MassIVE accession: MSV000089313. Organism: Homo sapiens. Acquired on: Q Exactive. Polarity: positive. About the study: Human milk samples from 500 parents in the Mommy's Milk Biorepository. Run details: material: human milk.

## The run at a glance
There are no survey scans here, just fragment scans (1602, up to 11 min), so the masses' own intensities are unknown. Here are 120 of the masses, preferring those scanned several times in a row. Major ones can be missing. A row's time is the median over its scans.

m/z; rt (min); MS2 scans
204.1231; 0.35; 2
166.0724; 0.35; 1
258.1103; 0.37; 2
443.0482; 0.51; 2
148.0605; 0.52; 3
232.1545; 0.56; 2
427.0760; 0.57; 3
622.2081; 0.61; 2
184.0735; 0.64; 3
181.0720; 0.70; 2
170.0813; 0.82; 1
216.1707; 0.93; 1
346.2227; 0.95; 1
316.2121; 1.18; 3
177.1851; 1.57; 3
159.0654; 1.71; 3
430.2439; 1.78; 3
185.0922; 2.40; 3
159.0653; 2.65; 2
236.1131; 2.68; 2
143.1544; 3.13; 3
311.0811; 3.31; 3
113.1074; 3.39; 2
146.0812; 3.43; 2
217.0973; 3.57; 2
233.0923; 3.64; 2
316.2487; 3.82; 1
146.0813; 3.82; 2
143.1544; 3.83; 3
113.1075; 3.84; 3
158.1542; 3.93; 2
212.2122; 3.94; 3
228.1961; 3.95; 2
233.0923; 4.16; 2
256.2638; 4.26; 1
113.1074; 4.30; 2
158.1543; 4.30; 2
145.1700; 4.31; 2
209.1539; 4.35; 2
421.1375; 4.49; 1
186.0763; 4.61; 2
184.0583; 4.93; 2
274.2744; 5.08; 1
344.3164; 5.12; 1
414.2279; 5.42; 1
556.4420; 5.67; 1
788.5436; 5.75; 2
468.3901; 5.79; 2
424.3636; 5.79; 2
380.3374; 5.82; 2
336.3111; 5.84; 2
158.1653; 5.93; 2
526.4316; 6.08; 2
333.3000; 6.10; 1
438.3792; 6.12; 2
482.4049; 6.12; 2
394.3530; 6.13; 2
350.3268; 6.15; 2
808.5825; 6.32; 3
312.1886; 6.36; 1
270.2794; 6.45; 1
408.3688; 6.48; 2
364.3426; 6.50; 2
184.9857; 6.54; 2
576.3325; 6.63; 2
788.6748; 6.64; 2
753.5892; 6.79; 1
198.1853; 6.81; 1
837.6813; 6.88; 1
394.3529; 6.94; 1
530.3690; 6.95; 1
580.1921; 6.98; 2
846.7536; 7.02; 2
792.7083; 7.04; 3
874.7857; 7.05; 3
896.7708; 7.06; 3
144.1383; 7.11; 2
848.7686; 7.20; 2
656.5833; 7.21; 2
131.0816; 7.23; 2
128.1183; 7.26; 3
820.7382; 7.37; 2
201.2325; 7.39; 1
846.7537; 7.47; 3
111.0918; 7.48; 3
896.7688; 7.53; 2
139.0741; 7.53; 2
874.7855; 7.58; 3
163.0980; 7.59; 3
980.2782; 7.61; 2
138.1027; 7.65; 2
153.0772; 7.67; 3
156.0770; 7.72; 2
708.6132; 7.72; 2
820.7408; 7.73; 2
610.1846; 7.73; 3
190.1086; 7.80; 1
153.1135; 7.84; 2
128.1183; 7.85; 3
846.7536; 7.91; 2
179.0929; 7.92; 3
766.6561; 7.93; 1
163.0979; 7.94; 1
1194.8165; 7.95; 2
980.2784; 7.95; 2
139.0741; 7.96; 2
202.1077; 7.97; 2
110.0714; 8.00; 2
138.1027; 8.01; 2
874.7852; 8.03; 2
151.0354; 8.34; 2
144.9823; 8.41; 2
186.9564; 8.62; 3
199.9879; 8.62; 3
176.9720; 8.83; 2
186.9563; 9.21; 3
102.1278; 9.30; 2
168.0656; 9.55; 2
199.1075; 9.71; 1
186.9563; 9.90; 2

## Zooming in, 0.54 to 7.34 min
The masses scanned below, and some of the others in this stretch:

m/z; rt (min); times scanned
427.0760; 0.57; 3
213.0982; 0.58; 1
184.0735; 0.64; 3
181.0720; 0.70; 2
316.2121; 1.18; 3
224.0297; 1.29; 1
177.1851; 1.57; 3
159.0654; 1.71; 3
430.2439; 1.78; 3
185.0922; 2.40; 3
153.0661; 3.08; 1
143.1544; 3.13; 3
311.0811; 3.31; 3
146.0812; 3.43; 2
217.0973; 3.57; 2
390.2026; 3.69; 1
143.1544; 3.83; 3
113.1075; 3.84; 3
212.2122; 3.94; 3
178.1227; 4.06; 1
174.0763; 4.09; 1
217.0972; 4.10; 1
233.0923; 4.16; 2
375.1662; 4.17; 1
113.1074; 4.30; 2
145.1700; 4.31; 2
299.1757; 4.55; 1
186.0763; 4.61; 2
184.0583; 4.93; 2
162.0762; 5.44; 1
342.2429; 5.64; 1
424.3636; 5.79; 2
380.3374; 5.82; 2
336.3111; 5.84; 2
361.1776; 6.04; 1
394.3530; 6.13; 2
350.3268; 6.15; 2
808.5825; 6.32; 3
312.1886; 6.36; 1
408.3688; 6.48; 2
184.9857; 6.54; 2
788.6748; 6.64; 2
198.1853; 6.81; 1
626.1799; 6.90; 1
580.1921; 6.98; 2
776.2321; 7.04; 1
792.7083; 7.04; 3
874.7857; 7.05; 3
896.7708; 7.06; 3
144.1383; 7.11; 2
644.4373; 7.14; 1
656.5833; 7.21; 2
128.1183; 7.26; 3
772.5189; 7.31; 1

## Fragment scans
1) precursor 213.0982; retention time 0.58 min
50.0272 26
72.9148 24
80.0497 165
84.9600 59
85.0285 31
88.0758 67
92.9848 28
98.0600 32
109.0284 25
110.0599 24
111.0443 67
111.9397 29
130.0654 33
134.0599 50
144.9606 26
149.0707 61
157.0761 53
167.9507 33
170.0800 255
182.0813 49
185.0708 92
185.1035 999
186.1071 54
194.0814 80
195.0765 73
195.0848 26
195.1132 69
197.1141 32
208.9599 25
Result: Tentative composition C8H13N4O3+. Estimated probability 0.61.
Fragment ions: m/z 185.1035 C7H13N4O2+ (CO lost); m/z 170.0800 C6H10N4O2+•; m/z 111.0443 C6H7O2+; m/z 88.0758 C4H10NO+; m/z 80.0497 C5H6N+
Structure candidates for C8H12N4O3 [M+H]+, most likely first: CN(C=O)c1c(N)n(C)c(=O)n(C)c1=O: 0.49; none of these: 0.51

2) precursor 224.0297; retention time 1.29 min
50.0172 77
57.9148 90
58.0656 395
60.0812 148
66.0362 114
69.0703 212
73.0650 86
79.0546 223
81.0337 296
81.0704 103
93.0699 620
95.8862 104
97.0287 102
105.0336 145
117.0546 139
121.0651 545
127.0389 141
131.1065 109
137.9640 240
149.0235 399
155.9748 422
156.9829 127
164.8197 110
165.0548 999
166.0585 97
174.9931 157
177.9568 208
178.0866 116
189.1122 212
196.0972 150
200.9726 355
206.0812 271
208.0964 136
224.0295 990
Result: Low-mass fragments fit 97.0287 C5H5O2+.

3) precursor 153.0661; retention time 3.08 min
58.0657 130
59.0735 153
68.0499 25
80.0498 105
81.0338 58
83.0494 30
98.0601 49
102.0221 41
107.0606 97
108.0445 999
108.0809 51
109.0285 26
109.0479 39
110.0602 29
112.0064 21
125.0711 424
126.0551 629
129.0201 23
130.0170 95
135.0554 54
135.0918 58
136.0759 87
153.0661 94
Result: Ion C7H9N2O2+, likely [M+H]+ of C7H8N2O2; structure open. Estimated probability 0.85.
Fragment ions: m/z 153.0661 C7H9N2O2+ (precursor); m/z 135.0554 C7H7N2O+ (H2O lost); m/z 126.0551 C6H8NO2+ (HCN lost); m/z 125.0711 C6H9N2O+ (CO lost); m/z 108.0445 C6H6NO+ (CH3NO lost); m/z 107.0606 C6H7N2+ (CH2O2 lost); m/z 98.0601 C5H8NO+ (C2HNO lost); m/z 81.0338 C5H5O+ (C2H4N2O lost); m/z 80.0498 C5H6N+ (C2H3NO2 lost)

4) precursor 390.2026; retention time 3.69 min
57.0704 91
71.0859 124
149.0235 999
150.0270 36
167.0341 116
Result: Low-mass fragments fit 71.0859 C5H11+, 57.0704 C4H9+.

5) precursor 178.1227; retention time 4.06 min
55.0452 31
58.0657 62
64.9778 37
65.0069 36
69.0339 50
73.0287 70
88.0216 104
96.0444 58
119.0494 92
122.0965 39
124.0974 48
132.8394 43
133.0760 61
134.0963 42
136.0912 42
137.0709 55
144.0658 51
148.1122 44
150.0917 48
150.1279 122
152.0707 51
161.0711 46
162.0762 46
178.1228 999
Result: Tentatively 4-(Diethylamino)benzaldehyde, CCN(CC)c1ccc(C=O)cc1 or a related isomer (C11H15NO, [M+H]+).

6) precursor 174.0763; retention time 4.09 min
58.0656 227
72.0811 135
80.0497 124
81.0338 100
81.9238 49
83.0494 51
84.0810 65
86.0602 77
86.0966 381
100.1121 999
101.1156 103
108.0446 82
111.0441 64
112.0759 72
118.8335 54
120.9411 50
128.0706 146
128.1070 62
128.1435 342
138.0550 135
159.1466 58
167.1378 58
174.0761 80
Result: Tentative composition C7H12NO4+.

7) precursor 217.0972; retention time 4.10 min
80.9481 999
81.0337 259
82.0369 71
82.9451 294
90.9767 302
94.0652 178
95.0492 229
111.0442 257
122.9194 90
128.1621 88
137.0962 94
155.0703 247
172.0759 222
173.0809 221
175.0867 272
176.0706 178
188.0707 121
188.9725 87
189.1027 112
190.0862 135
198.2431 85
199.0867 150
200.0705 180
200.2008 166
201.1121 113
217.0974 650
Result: Tentative composition C12H13N2O2+.

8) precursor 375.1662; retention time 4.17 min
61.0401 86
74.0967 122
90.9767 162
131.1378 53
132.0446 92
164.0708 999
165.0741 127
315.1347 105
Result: Low-mass fragments fit 74.0967 C4H12N+. Tentative formulas, best first: C18H23N4O5+ 0.17.

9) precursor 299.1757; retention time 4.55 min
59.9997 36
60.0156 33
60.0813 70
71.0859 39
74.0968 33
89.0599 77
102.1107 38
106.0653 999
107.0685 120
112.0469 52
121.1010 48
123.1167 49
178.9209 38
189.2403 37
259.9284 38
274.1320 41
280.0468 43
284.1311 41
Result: Tentative composition C18H23N2O2+. Estimated probability 0.78.
Fragment ions: m/z 123.1167 C9H15+; m/z 121.1010 C9H13+; m/z 106.0653 C7H8N+; m/z 60.0813 C3H10N+

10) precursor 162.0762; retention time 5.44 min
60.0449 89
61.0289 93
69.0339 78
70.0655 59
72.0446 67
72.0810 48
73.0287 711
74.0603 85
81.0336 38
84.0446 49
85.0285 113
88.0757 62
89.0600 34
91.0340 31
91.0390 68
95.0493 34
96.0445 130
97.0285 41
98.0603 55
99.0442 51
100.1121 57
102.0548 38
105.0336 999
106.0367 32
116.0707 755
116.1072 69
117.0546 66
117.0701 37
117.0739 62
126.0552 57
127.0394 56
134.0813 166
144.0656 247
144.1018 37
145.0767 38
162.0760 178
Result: Ion formula C6H12NO4+; adduct and structure open. Estimated probability 1.00.
Fragment ions: m/z 162.0760 C6H12NO4+ (precursor); m/z 144.0656 C6H10NO3+ (H2O lost); m/z 134.0813 C5H12NO3+ (CO lost); m/z 127.0394 C6H7O3+ (H2O + NH3 lost); m/z 126.0552 C6H8NO2+ (2 H2O lost); m/z 117.0546 C5H9O3+ (CH3NO lost); m/z 116.0707 C5H10NO2+ (CH2O2 lost); m/z 99.0442 C5H7O2+ (CH5NO2 lost); m/z 98.0603 C5H8NO+ (CH2O2 + H2O lost); m/z 97.0285 C5H5O2+; m/z 96.0445 C5H6NO+; m/z 91.0390 C3H7O3+ (C3H5NO lost); m/z 88.0757 C4H10NO+ (C2H2O3 lost); m/z 85.0285 C4H5O2+ (C2H7NO2 lost); m/z 84.0446 C4H6NO+ (C2H6O3 lost); m/z 74.0603 C3H8NO+ (C3H4O3 lost); m/z 73.0287 C3H5O2+ (C3H7NO2 lost); m/z 72.0810 C4H10N+ (C2H2O4 lost); m/z 72.0446 C3H6NO+ (C3H6O3 lost); m/z 70.0655 C4H8N+ (C2H4O4 lost); m/z 69.0339 C4H5O+ (C2H7NO3 lost); m/z 61.0289 C2H5O2+; m/z 60.0449 C2H6NO+

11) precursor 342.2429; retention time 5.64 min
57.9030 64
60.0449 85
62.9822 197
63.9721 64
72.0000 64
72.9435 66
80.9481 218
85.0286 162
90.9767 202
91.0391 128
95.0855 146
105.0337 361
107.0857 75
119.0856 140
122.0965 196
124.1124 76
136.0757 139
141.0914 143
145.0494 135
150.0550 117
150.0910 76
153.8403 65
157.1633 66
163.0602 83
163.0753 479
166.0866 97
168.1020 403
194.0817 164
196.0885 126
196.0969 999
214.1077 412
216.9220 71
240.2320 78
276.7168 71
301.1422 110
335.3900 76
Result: Low-mass fragments fit 166.0866 C9H12NO2+, 150.0910 C9H12NO+, 141.0914 C8H13O2+, 136.0757 C8H10NO+, 124.1124 C8H14N+, 122.0965 C8H12N+, 119.0856 C9H11+, 107.0857 C8H11+, 95.0855 C7H11+, 91.0391 C3H7O3+, 85.0286 C4H5O2+, 60.0449 C2H6NO+.

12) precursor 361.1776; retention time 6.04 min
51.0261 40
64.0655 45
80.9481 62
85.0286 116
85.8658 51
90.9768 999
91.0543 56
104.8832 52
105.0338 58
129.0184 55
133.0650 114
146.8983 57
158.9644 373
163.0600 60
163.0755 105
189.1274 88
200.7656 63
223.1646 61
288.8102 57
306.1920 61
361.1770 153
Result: Low-mass fragments fit 163.0600 C6H11O5+, 129.0184 C5H5O4+, 91.0543 C7H7+, 85.0286 C4H5O2+.

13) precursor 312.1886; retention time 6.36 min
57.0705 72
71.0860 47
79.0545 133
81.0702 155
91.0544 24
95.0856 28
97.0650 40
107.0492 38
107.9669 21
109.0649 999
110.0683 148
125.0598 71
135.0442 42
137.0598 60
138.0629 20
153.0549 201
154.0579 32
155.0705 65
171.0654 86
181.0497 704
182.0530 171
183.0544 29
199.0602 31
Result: Ion C17H27O5+, likely [M+H]+ of C17H26O5; structure open. What was isolated is the M+1 isotope of that ion. Estimated probability 0.77.

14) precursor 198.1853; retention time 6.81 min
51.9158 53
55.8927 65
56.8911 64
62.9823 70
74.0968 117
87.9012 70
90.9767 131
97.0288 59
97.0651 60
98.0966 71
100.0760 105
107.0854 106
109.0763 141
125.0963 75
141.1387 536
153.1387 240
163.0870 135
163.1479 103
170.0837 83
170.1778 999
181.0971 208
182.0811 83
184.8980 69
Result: Ion C12H24NO+, likely [M+H]+ of C12H23NO; structure open. Much of the strong signal is not assigned to this ion.

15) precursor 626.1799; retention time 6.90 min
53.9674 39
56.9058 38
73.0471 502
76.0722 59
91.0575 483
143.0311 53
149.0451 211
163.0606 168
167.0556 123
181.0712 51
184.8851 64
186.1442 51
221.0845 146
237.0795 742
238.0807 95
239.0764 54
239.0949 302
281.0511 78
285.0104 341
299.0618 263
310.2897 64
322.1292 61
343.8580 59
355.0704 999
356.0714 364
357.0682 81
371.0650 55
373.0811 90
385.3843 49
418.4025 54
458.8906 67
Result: Likely siloxane background ion. Estimated probability 0.95.

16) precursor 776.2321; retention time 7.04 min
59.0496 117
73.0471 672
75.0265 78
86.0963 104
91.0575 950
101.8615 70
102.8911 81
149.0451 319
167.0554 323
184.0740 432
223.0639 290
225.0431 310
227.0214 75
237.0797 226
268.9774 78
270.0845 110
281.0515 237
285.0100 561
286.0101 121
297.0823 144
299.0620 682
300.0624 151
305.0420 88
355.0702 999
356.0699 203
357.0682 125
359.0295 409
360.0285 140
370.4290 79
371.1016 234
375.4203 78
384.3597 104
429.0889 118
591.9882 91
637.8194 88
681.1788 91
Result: Low-mass fragments fit 149.0451 C5H9O5+, 86.0963 C5H12N+, 59.0496 C3H7O+.

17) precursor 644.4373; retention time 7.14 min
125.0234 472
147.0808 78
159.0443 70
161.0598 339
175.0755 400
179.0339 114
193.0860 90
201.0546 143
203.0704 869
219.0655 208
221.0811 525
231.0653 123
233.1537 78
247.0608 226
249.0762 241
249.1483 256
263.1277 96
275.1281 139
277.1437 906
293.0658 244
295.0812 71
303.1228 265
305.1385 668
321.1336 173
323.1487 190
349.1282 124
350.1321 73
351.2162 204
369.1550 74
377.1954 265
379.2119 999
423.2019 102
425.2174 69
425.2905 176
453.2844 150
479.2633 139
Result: Low-mass fragments fit 125.0234 C6H5O3+.

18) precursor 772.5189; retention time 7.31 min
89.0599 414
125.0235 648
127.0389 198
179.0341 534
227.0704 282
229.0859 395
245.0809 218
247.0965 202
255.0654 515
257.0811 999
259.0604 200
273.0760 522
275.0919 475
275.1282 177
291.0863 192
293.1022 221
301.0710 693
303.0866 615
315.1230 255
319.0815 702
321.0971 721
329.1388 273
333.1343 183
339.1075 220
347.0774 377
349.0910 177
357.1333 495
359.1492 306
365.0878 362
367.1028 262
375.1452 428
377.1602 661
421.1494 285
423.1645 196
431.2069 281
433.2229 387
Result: Low-mass fragments fit 127.0389 C6H7O3+, 125.0235 C6H5O3+, 89.0599 C4H9O2+.

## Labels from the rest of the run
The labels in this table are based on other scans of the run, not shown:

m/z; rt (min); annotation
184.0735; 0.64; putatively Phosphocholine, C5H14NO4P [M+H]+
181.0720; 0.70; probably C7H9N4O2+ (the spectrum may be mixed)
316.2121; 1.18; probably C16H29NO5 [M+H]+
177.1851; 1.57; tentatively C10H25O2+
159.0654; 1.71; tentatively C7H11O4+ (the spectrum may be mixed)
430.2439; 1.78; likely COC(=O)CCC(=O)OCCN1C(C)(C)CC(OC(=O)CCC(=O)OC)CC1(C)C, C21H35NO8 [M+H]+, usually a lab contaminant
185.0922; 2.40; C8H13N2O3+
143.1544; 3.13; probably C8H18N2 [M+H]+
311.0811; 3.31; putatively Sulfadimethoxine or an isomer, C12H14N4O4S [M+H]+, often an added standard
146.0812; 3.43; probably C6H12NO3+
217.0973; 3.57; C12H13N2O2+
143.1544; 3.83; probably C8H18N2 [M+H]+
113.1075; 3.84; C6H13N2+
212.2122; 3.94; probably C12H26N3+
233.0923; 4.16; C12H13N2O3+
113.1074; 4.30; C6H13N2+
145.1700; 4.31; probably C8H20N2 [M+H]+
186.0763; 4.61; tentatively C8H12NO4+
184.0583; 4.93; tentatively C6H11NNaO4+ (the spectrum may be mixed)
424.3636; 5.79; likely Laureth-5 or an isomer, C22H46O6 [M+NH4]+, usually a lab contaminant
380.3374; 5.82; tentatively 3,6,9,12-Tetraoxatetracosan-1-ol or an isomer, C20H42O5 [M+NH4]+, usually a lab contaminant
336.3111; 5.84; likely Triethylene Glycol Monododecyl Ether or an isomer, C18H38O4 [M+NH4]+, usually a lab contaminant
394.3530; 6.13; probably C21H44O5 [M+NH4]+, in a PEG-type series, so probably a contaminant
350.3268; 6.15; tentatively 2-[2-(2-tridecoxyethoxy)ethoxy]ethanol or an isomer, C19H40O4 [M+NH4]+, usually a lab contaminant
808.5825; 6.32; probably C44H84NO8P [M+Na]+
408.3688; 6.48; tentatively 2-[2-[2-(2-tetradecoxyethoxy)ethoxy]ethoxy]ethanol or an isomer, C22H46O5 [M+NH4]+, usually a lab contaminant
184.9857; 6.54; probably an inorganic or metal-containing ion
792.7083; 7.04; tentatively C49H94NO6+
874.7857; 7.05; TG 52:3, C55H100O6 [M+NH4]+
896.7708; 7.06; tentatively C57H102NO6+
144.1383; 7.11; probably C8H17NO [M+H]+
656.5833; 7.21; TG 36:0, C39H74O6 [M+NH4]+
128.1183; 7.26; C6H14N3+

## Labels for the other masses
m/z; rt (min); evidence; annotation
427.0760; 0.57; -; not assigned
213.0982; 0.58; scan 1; tentatively C8H13N4O3+
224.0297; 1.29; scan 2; not assigned
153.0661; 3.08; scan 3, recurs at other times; probably C7H8N2O2 [M+H]+ (perhaps background, or a peak's tail)
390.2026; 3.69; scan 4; not assigned
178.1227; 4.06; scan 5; tentatively 4-(Diethylamino)benzaldehyde or an isomer, C11H15NO [M+H]+
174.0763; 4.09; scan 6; tentatively C7H12NO4+
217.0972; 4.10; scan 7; tentatively C12H13N2O2+
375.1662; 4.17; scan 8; not assigned
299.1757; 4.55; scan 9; tentatively C18H23N2O2+
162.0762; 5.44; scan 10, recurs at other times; C6H12NO4+ (perhaps background, or a peak's tail)
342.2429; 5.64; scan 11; not assigned
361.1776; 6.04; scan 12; not assigned
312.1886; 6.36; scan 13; perhaps an isotope peak of C17H27O5+
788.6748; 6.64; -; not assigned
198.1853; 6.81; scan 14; probably C12H23NO [M+H]+ (the spectrum may be mixed)
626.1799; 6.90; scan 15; probably a siloxane background ion
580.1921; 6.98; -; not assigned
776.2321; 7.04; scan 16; not assigned
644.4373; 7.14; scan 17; not assigned
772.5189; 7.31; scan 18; not assigned